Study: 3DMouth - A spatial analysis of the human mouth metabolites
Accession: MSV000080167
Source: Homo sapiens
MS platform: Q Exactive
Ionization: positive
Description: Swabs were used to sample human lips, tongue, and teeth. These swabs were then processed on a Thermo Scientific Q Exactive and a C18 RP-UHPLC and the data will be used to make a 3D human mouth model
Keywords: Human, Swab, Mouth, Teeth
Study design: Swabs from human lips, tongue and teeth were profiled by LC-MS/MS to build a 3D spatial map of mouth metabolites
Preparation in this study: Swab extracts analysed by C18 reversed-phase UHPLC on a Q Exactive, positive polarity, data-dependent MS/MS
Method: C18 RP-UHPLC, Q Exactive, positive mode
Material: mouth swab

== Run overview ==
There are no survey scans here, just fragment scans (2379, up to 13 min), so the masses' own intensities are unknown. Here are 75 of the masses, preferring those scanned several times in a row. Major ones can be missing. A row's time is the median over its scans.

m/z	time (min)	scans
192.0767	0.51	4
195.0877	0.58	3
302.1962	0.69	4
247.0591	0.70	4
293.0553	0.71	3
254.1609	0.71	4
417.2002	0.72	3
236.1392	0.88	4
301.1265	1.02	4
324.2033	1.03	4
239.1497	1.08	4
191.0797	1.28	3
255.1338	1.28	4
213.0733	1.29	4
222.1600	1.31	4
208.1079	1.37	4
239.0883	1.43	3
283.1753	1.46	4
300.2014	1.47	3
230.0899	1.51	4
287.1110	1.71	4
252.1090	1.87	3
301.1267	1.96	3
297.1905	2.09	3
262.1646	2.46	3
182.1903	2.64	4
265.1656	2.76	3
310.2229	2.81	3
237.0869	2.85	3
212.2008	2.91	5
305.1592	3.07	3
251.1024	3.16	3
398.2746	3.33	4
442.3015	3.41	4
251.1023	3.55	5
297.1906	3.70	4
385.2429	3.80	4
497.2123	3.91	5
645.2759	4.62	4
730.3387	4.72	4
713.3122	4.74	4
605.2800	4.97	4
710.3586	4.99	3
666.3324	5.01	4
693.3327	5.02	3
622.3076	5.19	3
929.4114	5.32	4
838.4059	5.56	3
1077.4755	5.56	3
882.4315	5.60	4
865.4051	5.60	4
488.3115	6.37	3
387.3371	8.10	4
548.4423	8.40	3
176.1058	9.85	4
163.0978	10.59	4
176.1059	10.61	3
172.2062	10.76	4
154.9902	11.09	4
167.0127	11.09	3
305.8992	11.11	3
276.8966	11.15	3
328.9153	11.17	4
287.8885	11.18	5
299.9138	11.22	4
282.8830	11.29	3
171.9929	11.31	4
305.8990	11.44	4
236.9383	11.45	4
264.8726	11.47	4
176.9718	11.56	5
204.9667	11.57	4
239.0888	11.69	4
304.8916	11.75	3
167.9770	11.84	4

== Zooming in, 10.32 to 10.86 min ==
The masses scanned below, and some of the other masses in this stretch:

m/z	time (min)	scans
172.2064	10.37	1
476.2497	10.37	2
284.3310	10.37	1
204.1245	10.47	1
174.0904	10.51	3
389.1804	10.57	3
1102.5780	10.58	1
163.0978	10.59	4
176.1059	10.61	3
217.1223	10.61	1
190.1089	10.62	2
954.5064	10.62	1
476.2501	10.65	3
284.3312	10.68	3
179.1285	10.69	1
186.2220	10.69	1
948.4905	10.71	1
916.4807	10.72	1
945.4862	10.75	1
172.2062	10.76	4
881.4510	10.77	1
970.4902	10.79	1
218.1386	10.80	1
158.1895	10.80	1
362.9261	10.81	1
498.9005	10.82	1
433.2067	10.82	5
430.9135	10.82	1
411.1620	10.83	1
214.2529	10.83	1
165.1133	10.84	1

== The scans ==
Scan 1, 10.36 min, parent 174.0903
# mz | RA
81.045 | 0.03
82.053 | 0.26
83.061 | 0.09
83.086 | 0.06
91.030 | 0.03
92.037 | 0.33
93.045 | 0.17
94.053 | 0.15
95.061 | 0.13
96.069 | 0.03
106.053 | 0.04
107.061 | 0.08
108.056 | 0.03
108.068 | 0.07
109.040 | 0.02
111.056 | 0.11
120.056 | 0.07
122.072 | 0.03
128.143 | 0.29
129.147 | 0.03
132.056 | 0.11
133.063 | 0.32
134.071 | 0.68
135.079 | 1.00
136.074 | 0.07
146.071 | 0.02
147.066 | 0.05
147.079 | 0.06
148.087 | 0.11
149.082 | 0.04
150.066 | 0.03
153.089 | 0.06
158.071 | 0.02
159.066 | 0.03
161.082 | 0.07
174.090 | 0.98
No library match. No confident formula. Small ions: 83.086 C6H11+.

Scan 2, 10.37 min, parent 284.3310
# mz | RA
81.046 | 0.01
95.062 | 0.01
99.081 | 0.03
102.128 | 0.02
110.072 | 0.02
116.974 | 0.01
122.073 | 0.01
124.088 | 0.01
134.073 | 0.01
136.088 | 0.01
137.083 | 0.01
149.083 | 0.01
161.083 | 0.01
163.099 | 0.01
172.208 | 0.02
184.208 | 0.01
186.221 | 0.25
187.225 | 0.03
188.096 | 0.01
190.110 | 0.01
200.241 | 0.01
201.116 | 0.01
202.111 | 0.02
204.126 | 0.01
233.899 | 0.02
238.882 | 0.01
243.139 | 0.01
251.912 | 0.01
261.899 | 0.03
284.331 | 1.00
Tentative composition C19H42N+. This scan alone may not settle the call. (p = 0.81)

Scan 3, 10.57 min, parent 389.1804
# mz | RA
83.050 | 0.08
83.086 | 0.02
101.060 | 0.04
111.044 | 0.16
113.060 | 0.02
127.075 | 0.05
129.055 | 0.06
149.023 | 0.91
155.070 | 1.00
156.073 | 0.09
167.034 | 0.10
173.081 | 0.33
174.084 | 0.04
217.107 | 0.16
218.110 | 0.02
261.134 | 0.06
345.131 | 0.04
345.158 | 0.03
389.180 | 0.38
Tentatively 1,4,7,14,17-pentaoxacyclotricosane-8,13,18,23-tetrone, O=C1CCCCC(=O)OCCOC(=O)CCCCC(=O)OCCOCCO1 (C18H28O9, [M+H]+). (p = 0.65).
Ranked candidates for C18H28O9 [M+H]+:
  1,4,7,14,17-pentaoxacyclotricosane-8,13,18,23-tetrone, O=C1CCCCC(=O)OCCOC(=O)CCCCC(=O)OCCOCCO1 (65%)
  other (35%)

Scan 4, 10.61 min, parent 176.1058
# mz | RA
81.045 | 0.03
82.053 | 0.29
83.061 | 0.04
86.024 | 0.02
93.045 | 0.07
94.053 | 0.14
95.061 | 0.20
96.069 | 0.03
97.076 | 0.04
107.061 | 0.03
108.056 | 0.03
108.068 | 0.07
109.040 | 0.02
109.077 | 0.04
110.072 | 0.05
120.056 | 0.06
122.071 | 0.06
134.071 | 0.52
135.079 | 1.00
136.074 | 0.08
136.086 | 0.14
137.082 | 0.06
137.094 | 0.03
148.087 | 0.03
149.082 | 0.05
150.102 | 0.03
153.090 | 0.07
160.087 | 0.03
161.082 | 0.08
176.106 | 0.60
Tentative composition C11H14NO+. This scan alone may not settle the call. (p = 0.74)

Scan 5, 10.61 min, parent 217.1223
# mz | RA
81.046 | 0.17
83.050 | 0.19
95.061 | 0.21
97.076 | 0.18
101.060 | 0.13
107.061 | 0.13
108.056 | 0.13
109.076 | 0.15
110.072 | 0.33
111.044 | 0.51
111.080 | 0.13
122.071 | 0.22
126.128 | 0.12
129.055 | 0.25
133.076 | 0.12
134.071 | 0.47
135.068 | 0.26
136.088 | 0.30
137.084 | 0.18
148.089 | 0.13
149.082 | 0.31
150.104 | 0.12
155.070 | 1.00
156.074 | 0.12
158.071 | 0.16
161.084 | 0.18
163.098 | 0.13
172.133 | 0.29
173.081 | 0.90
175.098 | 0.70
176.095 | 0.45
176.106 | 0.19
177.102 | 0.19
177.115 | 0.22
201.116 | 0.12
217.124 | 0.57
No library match. No confident formula. Small ions: 126.128 C8H16N+, 81.046 C4H5N2+.

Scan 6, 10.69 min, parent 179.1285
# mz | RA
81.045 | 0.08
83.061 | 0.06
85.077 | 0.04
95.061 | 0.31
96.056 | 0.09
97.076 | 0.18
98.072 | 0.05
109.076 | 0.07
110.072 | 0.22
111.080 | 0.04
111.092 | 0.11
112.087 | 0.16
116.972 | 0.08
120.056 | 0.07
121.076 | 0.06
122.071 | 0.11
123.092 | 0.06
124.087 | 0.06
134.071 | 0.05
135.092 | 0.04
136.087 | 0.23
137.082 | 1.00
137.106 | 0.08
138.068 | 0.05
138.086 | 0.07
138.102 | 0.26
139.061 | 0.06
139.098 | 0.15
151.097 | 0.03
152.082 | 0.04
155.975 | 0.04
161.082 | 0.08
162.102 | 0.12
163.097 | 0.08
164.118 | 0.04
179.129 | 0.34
The ion is C9H15N4+. This scan alone may not settle the call. (p = 0.94)

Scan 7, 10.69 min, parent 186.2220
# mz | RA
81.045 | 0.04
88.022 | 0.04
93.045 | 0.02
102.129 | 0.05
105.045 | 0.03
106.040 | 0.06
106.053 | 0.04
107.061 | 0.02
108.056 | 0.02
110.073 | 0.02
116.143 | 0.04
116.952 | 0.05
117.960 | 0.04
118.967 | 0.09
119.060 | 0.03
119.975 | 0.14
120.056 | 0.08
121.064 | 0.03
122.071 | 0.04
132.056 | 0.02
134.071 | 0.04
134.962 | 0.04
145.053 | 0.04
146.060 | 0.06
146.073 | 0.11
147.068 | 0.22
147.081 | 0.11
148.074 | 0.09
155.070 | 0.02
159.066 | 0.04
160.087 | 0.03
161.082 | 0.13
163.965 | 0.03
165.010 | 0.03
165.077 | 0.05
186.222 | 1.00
Tentative composition C12H28N+. May be an in-source fragment.

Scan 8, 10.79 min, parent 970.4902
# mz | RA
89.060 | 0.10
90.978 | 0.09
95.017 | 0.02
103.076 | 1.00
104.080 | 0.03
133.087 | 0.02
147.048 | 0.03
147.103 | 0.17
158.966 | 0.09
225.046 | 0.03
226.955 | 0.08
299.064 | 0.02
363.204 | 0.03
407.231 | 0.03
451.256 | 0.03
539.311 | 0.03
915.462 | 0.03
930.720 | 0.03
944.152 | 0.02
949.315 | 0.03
Tentative composition C44H76NO22+. Another ion of the same compound would help confirm this. (p = 0.58)

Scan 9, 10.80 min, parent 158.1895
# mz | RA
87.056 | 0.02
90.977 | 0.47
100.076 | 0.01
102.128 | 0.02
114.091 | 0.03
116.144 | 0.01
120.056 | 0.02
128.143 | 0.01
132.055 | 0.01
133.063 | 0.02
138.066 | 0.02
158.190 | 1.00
Likely inorganic or metal-containing ion. This scan alone may not settle the call. (p = 0.68)

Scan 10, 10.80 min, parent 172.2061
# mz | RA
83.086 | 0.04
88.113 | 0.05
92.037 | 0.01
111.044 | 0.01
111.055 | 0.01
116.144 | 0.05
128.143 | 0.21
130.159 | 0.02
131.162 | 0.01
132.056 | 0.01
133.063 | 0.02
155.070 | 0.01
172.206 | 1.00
Likely formula C11H25N ([M+H]+, ion C11H26N+). (p = 0.83) Class: Organonitrogen compounds.

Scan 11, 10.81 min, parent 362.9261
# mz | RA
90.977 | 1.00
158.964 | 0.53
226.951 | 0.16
Likely salt cluster ion. (p = 0.94)

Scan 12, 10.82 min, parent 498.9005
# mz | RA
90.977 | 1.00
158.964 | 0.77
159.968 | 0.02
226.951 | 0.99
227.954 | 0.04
Likely salt cluster ion. (p = 0.96)

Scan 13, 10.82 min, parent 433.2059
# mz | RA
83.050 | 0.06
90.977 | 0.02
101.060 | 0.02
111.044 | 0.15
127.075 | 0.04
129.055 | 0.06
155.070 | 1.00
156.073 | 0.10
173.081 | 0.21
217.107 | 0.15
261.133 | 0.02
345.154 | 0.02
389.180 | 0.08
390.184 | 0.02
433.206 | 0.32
Tentatively 1,4,7,14,17,20-hexaoxacyclohexacosane-8,13,21,26-tetrone, O=C1CCCCC(=O)OCCOCCOC(=O)CCCCC(=O)OCCOCCO1 (C20H32O10, [M+H]+). (p = 0.67). Class: Carboxylic acids and derivatives.
Ranked candidates for C20H32O10 [M+H]+:
  1,4,7,14,17,20-hexaoxacyclohexacosane-8,13,21,26-tetrone, O=C1CCCCC(=O)OCCOCCOC(=O)CCCCC(=O)OCCOCCO1 (67%)
  other (33%)

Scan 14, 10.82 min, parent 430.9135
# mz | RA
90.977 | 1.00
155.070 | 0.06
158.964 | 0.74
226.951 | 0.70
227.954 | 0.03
Likely salt cluster ion. (p = 0.80)

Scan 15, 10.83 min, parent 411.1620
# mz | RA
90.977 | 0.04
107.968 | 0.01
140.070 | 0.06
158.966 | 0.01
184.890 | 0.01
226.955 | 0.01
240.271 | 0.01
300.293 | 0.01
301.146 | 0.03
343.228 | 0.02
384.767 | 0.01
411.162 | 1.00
Tentative composition C18H28NaO9+. Another ion of the same compound would help confirm this.

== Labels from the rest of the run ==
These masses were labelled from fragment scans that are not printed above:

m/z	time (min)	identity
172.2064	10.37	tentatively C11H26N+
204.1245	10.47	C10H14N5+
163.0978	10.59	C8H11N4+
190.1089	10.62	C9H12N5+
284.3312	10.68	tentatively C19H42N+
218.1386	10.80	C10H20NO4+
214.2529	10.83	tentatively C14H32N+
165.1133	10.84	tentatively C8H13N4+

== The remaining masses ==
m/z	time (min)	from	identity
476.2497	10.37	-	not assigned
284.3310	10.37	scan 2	tentatively C19H42N+
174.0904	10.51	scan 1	not assigned
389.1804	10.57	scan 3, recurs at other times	tentatively 1,4,7,14,17-pentaoxacyclotricosane-8,13,18,23-tetrone, C18H28O9 [M+H]+, usually a lab contaminant (perhaps background, or a peak's tail)
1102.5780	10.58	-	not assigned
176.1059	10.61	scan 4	tentatively C11H14NO+
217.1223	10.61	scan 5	not assigned
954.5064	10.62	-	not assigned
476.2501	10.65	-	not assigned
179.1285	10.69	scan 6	probably C9H15N4+
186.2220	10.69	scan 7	tentatively C12H28N+
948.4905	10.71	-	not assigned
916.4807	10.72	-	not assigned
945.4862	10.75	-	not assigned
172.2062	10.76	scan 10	probably C11H25N [M+H]+
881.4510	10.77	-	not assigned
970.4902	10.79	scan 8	tentatively C44H76NO22+
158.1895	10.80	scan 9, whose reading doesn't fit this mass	not assigned
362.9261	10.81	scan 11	probably a salt cluster ion
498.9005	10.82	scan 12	probably a salt cluster ion
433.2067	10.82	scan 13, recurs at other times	tentatively 1,4,7,14,17,20-hexaoxacyclohexacosane-8,13,21,26-tetrone, C20H32O10 [M+H]+, usually a lab contaminant (perhaps background, or a peak's tail)
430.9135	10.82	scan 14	probably a salt cluster ion
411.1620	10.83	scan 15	tentatively C18H28NaO9+